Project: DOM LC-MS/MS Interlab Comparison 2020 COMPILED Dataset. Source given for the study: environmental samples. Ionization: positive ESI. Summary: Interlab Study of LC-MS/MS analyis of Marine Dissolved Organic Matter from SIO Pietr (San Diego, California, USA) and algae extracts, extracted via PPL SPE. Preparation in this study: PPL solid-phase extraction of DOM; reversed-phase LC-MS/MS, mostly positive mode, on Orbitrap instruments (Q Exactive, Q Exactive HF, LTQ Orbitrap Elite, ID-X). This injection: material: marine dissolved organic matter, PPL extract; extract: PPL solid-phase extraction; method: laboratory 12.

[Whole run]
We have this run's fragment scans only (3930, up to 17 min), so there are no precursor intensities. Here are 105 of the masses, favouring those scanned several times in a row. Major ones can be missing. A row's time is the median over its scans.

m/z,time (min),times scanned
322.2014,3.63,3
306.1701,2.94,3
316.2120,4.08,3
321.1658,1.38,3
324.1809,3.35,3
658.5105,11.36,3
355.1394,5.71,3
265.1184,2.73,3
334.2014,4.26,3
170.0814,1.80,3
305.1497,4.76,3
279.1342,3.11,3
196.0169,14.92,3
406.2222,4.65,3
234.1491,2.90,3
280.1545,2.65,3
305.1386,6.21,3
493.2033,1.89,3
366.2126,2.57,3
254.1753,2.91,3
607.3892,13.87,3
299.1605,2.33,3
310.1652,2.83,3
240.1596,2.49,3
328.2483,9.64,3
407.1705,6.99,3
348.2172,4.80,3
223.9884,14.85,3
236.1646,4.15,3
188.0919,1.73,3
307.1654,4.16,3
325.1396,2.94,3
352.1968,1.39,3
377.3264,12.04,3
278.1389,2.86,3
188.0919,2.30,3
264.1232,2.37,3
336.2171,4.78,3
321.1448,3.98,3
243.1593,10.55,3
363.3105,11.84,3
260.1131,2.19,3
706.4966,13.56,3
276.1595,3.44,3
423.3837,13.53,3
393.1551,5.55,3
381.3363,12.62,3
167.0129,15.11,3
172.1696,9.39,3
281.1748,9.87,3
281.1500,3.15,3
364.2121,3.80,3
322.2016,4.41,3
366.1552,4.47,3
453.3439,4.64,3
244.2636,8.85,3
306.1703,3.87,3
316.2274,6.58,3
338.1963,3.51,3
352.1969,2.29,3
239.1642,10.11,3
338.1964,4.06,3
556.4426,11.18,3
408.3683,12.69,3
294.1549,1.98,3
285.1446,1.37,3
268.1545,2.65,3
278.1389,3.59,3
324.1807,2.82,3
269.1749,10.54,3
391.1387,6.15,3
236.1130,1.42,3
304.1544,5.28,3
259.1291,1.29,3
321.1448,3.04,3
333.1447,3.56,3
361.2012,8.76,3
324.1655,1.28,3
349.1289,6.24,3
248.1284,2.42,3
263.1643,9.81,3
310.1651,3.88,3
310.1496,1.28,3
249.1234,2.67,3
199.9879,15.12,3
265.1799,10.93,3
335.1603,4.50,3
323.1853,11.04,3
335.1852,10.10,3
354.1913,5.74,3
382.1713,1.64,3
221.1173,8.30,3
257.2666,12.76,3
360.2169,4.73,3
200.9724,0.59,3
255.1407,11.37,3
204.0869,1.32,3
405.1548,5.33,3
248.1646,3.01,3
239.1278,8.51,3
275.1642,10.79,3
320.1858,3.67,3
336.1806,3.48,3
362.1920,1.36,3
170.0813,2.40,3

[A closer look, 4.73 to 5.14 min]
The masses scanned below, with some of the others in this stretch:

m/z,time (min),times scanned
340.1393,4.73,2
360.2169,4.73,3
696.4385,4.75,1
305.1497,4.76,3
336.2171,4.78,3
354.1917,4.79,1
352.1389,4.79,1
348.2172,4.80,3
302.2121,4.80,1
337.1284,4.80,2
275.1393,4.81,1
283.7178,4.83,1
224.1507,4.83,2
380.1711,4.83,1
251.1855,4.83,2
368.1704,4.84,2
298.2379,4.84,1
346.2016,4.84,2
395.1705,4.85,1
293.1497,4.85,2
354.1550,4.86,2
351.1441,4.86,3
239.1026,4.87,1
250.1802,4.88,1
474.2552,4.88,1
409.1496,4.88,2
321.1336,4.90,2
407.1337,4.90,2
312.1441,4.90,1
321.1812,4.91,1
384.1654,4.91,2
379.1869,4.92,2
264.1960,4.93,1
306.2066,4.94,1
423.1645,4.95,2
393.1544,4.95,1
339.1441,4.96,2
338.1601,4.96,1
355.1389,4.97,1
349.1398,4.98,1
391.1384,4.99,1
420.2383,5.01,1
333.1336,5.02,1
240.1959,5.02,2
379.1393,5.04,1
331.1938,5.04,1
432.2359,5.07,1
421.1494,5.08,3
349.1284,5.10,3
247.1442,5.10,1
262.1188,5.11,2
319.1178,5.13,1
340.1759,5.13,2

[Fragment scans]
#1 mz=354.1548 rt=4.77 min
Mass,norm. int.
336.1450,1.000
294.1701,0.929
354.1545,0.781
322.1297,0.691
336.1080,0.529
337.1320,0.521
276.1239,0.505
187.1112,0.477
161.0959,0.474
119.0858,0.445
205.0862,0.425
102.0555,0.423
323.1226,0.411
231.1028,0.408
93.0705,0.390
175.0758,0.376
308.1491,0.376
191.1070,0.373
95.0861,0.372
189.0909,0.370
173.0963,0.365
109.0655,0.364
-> Ion formula C17H24NO7+; adduct and structure open. Estimated probability 0.99.
Peaks: 354.1545 C17H24NO7+ (precursor) | 336.1450 C17H22NO6+ loss of H2O | 322.1297 C16H20NO6+ loss of CH4O | 276.1239 C15H18NO4+ loss of C2H6O3 | 231.1028 C14H15O3+ loss of C3H9NO4 | 205.0862 C12H13O3+ loss of C5H11NO4 | 191.1070 C12H15O2+ loss of C5H9NO5 | 189.0909 C12H13O2+ loss of C5H11NO5 | 175.0758 C11H11O2+ loss of C6H13NO5 | 173.0963 C12H13O+ loss of C5H11NO6 | 161.0959 C11H13O+ loss of C6H11NO6 | 119.0858 C9H11+ | 109.0655 C7H9O+ | 102.0555 C4H8NO2+ | 95.0861 C7H11+ | 93.0705 C7H9+

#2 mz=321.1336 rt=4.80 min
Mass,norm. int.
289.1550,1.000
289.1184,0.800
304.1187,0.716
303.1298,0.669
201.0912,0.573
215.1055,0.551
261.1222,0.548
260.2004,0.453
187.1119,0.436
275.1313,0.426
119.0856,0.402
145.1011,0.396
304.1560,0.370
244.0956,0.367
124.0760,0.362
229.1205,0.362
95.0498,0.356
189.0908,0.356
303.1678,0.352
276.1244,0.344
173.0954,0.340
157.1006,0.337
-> Ion C17H21O6+, likely [M+H]+ of C17H20O6; structure open. Estimated probability 0.92.
Peaks: 244.0956 C11H16O6+• | 201.0912 C13H13O2+ loss of C4H8O4 | 189.0908 C12H13O2+ loss of C5H8O4 | 187.1119 C13H15O+ loss of C4H6O5 | 145.1011 C11H13+ loss of C6H8O6 | 119.0856 C9H11+ | 95.0498 C6H7O+

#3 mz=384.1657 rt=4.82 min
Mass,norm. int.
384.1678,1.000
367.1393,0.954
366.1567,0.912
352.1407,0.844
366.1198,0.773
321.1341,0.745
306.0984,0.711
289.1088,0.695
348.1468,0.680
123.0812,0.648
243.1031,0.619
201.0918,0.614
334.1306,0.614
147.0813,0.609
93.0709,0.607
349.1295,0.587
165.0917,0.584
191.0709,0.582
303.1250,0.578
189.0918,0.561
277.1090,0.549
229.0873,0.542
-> Ion formula C18H26NO8+; adduct and structure open. Estimated probability 1.00.
Peaks: 384.1678 C18H26NO8+ (precursor) | 367.1393 C18H23O8+ loss of NH3 | 366.1567 C18H24NO7+ loss of H2O | 352.1407 C17H22NO7+ loss of CH4O | 349.1295 C18H21O7+ loss of H2O + NH3 | 334.1306 C17H20NO6+ | 321.1341 C17H21O6+ loss of CH5NO2 | 306.0984 C15H16NO6+ | 289.1088 C16H17O5+ | 277.1090 C15H17O5+ loss of C3H9NO3 | 243.1031 C15H15O3+ | 201.0918 C13H13O2+ loss of C5H13NO6 | 191.0709 C11H11O3+ loss of C7H15NO5 | 189.0918 C12H13O2+ loss of C6H13NO6 | 165.0917 C10H13O2+ | 147.0813 C10H11O+ | 93.0709 C7H9+

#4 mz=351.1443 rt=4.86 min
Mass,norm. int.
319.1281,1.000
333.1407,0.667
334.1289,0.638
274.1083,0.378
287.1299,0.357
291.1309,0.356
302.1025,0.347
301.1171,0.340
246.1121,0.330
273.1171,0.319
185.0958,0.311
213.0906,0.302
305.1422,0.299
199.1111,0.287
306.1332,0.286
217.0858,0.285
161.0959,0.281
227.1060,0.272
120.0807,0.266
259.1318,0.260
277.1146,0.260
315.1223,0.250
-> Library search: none. No confident formula. Mass differences fit CH2O2 + H2O to 287.1299. By mass alone: 120.0807 C8H10N+. Commonly read as 120.0807 (phenylalanine immonium), though other structures fit.

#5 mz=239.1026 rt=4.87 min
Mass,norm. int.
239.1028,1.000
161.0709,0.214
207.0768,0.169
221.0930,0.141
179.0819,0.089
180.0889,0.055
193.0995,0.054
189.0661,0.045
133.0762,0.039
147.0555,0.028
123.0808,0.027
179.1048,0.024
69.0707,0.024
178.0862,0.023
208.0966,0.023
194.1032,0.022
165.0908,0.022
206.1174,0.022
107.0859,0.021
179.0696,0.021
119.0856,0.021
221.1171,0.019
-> Ion formula C11H15N2O4+; adduct and structure open. Estimated probability 1.00.
Peaks: 239.1028 C11H15N2O4+ (precursor) | 221.0930 C11H13N2O3+ loss of H2O | 207.0768 C10H11N2O3+ loss of CH4O | 189.0661 C10H9N2O2+ | 179.0819 C9H11N2O2+ loss of C2H4O2 | 178.0862 C10H12NO2+ loss of CH3NO2 | 165.0908 C10H13O2+ loss of CH2N2O2 | 161.0709 C9H9N2O+ loss of C2H6O3 | 147.0555 C8H7N2O+ loss of C3H8O3 | 133.0762 C8H9N2+ loss of C3H6O4 | 119.0856 C9H11+ loss of C2H4N2O4 | 107.0859 C8H11+ loss of C3H4N2O4 | 69.0707 C5H9+ loss of C6H6N2O4

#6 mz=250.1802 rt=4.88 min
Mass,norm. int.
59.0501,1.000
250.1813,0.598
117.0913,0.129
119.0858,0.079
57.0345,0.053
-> Ion formula C15H24NO2+; adduct and structure open. Estimated probability 0.99.
Peaks: 250.1813 C15H24NO2+ (precursor) | 119.0858 C9H11+ loss of C6H13NO2 | 117.0913 C6H13O2+ loss of C9H11N | 59.0501 C3H7O+ loss of C12H17NO | 57.0345 C3H5O+ loss of C12H19NO

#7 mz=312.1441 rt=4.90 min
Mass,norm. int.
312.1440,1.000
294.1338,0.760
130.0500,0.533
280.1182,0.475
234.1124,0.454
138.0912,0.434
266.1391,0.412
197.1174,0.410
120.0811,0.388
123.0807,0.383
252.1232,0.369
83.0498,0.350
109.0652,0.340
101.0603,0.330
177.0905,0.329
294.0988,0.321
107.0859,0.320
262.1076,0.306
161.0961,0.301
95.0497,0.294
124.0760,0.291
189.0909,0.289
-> Ion C15H22NO6+, likely [M+H]+ of C15H21NO6; structure open. Estimated probability 0.79.
Peaks: 312.1440 C15H22NO6+ (precursor) | 294.1338 C15H20NO5+ loss of H2O | 280.1182 C14H18NO5+ loss of CH4O | 266.1391 C14H20NO4+ loss of CH2O2 | 262.1076 C14H16NO4+ | 252.1232 C13H18NO4+ loss of C2H4O2 | 234.1124 C13H16NO3+ loss of C2H6O3 | 197.1174 C11H17O3+ loss of C4H5NO3 | 189.0909 C12H13O2+ loss of C3H9NO4 | 161.0961 C11H13O+ loss of C4H9NO5 | 138.0912 C8H12NO+ loss of C7H10O5 | 130.0500 C5H8NO3+ loss of C10H14O3 | 124.0760 C7H10NO+ loss of C8H12O5 | 120.0811 C8H10N+ loss of C7H12O6 | 109.0652 C7H9O+ | 107.0859 C8H11+ | 101.0603 C5H9O2+ | 95.0497 C6H7O+ | 83.0498 C5H7O+

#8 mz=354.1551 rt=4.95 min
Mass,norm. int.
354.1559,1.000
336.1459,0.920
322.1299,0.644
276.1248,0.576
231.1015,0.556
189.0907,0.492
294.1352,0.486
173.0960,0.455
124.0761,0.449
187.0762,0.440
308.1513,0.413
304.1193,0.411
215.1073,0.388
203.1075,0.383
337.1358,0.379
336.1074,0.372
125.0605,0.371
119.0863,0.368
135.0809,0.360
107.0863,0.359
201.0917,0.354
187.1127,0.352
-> Ion formula C17H24NO7+; adduct and structure open. Estimated probability 1.00.
Peaks: 354.1559 C17H24NO7+ (precursor) | 336.1459 C17H22NO6+ loss of H2O | 322.1299 C16H20NO6+ loss of CH4O | 308.1513 C16H22NO5+ loss of CH2O2 | 304.1193 C16H18NO5+ | 294.1352 C15H20NO5+ loss of C2H4O2 | 276.1248 C15H18NO4+ loss of C2H6O3 | 231.1015 C14H15O3+ loss of C3H9NO4 | 215.1073 C14H15O2+ loss of C3H9NO5 | 203.1075 C13H15O2+ loss of C4H9NO5 | 201.0917 C13H13O2+ loss of C4H11NO5 | 189.0907 C12H13O2+ loss of C5H11NO5 | 187.1127 C13H15O+ loss of C4H9NO6 | 187.0762 C12H11O2+ loss of C5H13NO5 | 173.0960 C12H13O+ loss of C5H11NO6 | 135.0809 C9H11O+ | 125.0605 C7H9O2+ | 124.0761 C7H10NO+ | 119.0863 C9H11+ | 107.0863 C8H11+

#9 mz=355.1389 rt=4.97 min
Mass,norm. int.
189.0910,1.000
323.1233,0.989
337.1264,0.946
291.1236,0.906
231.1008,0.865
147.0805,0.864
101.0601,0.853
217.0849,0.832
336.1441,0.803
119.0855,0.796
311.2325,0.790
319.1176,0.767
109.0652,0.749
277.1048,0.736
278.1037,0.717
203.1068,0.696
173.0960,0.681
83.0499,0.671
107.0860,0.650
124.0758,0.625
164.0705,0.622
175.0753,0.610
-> Ion C17H23O8+, likely [M+H]+ of C17H22O8; structure open. Estimated probability 0.99.
Peaks: 319.1176 C17H19O6+ loss of 2 H2O | 291.1236 C16H19O5+ loss of CH2O2 + H2O | 203.1068 C13H15O2+ loss of C4H8O6 | 189.0910 C12H13O2+ loss of C5H10O6 | 175.0753 C11H11O2+ loss of C6H12O6 | 173.0960 C12H13O+ loss of C5H10O7 | 147.0805 C10H11O+ | 119.0855 C9H11+ | 109.0652 C7H9O+ | 107.0860 C8H11+ | 101.0601 C5H9O2+ | 83.0499 C5H7O+

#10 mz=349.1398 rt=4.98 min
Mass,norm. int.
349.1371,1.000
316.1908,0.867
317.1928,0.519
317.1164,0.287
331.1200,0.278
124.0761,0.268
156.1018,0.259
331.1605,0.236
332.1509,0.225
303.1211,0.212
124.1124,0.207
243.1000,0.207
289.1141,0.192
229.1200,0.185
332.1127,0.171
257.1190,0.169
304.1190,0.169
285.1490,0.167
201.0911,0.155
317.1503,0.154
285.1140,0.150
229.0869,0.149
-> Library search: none. No confident formula. Mass differences fit CH3NO to 304.1190. By mass alone: 124.1124 C8H14N+, 124.0761 C7H10NO+.

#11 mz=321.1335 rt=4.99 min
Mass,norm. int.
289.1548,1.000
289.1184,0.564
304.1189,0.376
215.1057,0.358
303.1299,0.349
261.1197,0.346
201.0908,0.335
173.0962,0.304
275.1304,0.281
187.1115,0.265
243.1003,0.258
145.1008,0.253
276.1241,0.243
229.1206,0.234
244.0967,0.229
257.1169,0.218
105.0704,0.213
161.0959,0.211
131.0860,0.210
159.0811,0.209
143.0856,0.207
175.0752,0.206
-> Ion C17H21O6+, likely [M+H]+ of C17H20O6; structure open.

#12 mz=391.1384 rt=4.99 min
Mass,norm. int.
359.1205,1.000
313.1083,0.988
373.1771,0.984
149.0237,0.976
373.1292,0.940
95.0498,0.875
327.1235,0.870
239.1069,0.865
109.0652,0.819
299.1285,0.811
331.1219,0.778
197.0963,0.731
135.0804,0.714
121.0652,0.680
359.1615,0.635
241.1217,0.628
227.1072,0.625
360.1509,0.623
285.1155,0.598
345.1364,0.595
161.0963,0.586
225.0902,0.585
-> Ion formula probably C20H23O8+. Estimated probability 0.69.
Peaks: 373.1292 C20H21O7+ loss of H2O | 327.1235 C19H19O5+ loss of CH2O2 + H2O | 313.1083 C18H17O5+ loss of C2H6O3 | 299.1285 C18H19O4+ loss of C2H4O4 | 239.1069 C16H15O2+ loss of C4H8O6 | 227.1072 C15H15O2+ loss of C5H8O6 | 197.0963 C14H13O+ loss of C6H10O7 | 161.0963 C11H13O+ | 149.0237 C8H5O3+ | 135.0804 C9H11O+ | 121.0652 C8H9O+ | 109.0652 C7H9O+ | 95.0498 C6H7O+

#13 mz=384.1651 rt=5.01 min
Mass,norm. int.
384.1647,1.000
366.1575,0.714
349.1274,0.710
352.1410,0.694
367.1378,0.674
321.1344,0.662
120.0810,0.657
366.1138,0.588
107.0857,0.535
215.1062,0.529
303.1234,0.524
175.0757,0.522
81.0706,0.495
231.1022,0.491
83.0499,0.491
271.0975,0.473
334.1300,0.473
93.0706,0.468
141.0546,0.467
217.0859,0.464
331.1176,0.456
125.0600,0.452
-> Ion formula probably C18H26NO8+. Estimated probability 0.84.
Peaks: 384.1647 C18H26NO8+ (precursor) | 352.1410 C17H22NO7+ loss of CH4O | 334.1300 C17H20NO6+ | 331.1176 C18H19O6+ loss of 2 H2O + NH3 | 321.1344 C17H21O6+ loss of CH5NO2 | 303.1234 C17H19O5+ | 271.0975 C16H15O4+ | 231.1022 C14H15O3+ loss of C4H11NO5 | 217.0859 C13H13O3+ loss of C5H13NO5 | 175.0757 C11H11O2+ | 141.0546 C7H9O3+ | 125.0600 C7H9O2+ | 107.0857 C8H11+ | 93.0706 C7H9+ | 83.0499 C5H7O+ | 81.0706 C6H9+

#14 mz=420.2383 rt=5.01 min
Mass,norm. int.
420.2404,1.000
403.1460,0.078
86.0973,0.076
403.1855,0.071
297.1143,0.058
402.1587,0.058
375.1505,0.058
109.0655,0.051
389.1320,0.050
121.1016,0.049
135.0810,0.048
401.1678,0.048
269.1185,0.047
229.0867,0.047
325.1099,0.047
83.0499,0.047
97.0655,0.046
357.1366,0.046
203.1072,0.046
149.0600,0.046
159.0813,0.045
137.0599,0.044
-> Ion formula probably C23H34NO6+. Estimated probability 0.89.
Peaks: 420.2404 C23H34NO6+ (precursor) | 229.0867 C14H13O3+ loss of C9H21NO3 | 203.1072 C13H15O2+ | 159.0813 C11H11O+ | 149.0600 C9H9O2+ | 137.0599 C8H9O2+ | 135.0810 C9H11O+ | 109.0655 C7H9O+ | 97.0655 C6H9O+ | 83.0499 C5H7O+

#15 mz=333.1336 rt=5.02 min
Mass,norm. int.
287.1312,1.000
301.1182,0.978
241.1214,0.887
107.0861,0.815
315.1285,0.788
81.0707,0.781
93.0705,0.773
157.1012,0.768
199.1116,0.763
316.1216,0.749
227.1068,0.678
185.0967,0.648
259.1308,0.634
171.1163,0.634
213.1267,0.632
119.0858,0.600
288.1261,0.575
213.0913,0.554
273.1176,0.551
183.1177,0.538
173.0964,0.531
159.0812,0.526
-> Ion formula C18H21O6+; adduct and structure open. A better scan would help confirm this. Estimated probability 0.94.
Peaks: 227.1068 C15H15O2+ loss of C3H6O4 | 213.0913 C14H13O2+ loss of C4H8O4 | 199.1116 C14H15O+ loss of C4H6O5 | 185.0967 C13H13O+ loss of C5H8O5 | 183.1177 C14H15+ loss of C4H6O6 | 173.0964 C12H13O+ loss of C6H8O5 | 159.0812 C11H11O+ loss of C7H10O5 | 157.1012 C12H13+ loss of C6H8O6 | 119.0858 C9H11+ | 107.0861 C8H11+ | 93.0705 C7H9+ | 81.0707 C6H9+

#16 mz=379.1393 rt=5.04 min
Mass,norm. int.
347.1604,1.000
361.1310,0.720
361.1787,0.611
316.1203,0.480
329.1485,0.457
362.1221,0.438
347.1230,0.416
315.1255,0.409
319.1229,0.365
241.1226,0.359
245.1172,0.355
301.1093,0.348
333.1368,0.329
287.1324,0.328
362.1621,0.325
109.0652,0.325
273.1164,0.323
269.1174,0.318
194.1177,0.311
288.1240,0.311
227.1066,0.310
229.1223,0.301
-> Ion formula probably C19H23O8+.

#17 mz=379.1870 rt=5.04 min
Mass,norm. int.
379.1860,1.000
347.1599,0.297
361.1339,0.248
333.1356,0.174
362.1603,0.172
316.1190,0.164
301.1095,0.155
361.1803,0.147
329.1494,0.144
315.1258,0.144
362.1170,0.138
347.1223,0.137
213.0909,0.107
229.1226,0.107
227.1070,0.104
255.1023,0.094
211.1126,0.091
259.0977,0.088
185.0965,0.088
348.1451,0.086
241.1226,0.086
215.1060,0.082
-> Ion formula probably C19H27N2O6+. Another ion of the same compound would help confirm this. Estimated probability 0.88.
Peaks: 379.1860 C19H27N2O6+ (precursor) | 362.1603 C19H24NO6+ loss of NH3 | 348.1451 C18H22NO6+ loss of CH5N | 316.1190 C17H18NO5+ | 259.0977 C15H15O4+ loss of C4H12N2O2 | 255.1023 C16H15O3+ | 241.1226 C16H17O2+ loss of C3H10N2O4 | 229.1226 C15H17O2+ loss of C4H10N2O4 | 227.1070 C15H15O2+ loss of C4H12N2O4 | 213.0909 C14H13O2+ loss of C5H14N2O4 | 211.1126 C15H15O+ loss of C4H12N2O5 | 185.0965 C13H13O+ loss of C6H14N2O5

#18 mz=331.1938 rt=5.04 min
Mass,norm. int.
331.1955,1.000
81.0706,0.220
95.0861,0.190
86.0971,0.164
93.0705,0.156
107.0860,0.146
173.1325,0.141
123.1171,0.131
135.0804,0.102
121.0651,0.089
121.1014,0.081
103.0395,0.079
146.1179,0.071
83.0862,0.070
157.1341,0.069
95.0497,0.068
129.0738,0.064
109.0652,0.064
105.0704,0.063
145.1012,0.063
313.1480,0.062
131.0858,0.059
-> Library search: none. No confident formula. By mass alone: 173.1325 C13H17+, 157.1341 C8H17N2O+, 146.1179 C7H16NO2+, 145.1012 C11H13+, 131.0858 C10H11+, 123.1171 C9H15+, 121.0651 C8H9O+, 109.0652 C7H9O+, 107.0860 C8H11+, 105.0704 C8H9+, 103.0395 C4H7O3+, 95.0861 C7H11+, 95.0497 C6H7O+, 93.0705 C7H9+, 86.0971 C5H12N+, 83.0862 C6H11+, 81.0706 C6H9+. Commonly read as 86.0971 (leucine or isoleucine immonium), though other structures fit.

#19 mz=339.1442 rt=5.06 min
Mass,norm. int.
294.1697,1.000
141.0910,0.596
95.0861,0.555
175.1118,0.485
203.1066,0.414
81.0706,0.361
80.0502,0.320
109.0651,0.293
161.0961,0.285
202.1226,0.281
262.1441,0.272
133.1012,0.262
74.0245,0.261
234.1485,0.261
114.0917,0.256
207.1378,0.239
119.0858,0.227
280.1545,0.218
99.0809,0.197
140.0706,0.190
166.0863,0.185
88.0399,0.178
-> Ion C17H23O7+, likely [M+H]+ of C17H22O7; structure open. A better scan would help confirm this. Estimated probability 0.86.
Peaks: 207.1378 C13H19O2+ loss of C4H4O5 | 203.1066 C13H15O2+ loss of C4H8O5 | 175.1118 C12H15O+ loss of C5H8O6 | 161.0961 C11H13O+ loss of C6H10O6 | 141.0910 C8H13O2+ loss of C9H10O5 | 119.0858 C9H11+ | 109.0651 C7H9O+ | 99.0809 C6H11O+ | 95.0861 C7H11+ | 81.0706 C6H9+

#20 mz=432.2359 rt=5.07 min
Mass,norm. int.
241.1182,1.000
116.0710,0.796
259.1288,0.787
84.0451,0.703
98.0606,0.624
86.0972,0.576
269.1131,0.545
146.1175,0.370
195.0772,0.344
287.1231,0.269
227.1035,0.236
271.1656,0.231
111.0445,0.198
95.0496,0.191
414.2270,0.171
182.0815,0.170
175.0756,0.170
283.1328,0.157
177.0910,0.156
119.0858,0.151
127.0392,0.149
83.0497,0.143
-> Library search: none. No confident formula. Mass differences fit H2O to 414.2270. By mass alone: 127.0392 C6H7O3+, 119.0858 C9H11+, 116.0710 C5H10NO2+, 111.0445 C6H7O2+, 98.0606 C5H8NO+, 95.0496 C6H7O+, 86.0972 C5H12N+, 84.0451 C4H6NO+, 83.0497 C5H7O+. Commonly read as 86.0972 (leucine or isoleucine immonium), 84.0451 (glutamate or glutamine fragment), though other structures fit.

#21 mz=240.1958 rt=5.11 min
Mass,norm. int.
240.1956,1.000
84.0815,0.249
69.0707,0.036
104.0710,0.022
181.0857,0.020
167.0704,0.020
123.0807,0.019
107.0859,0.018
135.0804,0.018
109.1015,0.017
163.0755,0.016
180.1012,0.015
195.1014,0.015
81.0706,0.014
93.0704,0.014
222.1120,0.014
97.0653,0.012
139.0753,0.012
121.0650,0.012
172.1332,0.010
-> Ion formula C14H26NO2+; adduct and structure open. Estimated probability 0.97.
Peaks: 240.1956 C14H26NO2+ (precursor) | 172.1332 C9H18NO2+ loss of C5H8 | 139.0753 C8H11O2+ loss of C6H15N | 121.0650 C8H9O+ | 109.1015 C8H13+ loss of C6H13NO2 | 107.0859 C8H11+ loss of C6H15NO2 | 104.0710 C4H10NO2+ loss of C10H16 | 97.0653 C6H9O+ loss of C8H17NO | 93.0704 C7H9+ loss of C7H17NO2 | 84.0815 C5H10N+ loss of C9H16O2 | 81.0706 C6H9+ loss of C8H17NO2 | 69.0707 C5H9+ loss of C9H17NO2

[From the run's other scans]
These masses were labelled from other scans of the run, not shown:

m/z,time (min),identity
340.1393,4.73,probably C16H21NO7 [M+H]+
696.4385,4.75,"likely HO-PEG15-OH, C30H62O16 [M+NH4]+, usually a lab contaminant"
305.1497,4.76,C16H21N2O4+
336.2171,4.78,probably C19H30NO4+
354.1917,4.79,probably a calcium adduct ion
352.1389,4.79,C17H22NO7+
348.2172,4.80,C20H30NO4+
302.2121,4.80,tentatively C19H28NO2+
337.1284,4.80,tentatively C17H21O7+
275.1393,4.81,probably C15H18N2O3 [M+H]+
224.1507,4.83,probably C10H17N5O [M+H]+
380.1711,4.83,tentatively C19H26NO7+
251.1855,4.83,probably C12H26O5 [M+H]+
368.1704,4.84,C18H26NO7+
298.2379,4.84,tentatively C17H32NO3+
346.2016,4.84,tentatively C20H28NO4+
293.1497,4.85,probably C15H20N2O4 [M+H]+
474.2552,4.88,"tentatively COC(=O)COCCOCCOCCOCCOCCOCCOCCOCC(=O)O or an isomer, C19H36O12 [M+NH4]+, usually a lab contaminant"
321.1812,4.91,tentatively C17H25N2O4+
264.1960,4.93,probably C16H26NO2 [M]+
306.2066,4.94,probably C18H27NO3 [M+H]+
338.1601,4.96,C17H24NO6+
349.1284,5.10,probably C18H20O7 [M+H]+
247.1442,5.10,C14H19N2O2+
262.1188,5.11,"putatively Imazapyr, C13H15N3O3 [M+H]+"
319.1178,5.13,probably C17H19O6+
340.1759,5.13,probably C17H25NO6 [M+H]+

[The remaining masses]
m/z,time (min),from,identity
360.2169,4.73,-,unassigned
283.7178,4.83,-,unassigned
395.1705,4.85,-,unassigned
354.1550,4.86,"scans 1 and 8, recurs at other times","C17H24NO7+ (perhaps background, or a peak's tail)"
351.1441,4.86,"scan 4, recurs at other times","unassigned (perhaps background, or a peak's tail)"
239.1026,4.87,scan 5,C11H15N2O4+
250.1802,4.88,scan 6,C15H24NO2+
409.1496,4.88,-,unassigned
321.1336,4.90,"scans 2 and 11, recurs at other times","probably C17H20O6 [M+H]+ (perhaps background, or a peak's tail)"
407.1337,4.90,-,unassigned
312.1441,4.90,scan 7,probably C15H21NO6 [M+H]+
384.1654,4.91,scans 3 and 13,C18H26NO8+
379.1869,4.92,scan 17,tentatively C19H27N2O6+
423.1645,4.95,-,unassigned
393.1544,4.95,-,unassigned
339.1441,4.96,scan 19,probably C17H22O7 [M+H]+
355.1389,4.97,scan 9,probably C17H22O8 [M+H]+
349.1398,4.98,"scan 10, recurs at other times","unassigned (perhaps background, or a peak's tail)"
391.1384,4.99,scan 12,tentatively C20H23O8+
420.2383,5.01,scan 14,tentatively C23H34NO6+
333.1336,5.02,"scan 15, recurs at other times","probably C18H21O6+ (perhaps background, or a peak's tail)"
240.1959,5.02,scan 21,C14H26NO2+
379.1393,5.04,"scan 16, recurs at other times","tentatively C19H23O8+ (perhaps background, or a peak's tail)"
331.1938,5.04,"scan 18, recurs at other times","unassigned (perhaps background, or a peak's tail)"
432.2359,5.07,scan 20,unassigned
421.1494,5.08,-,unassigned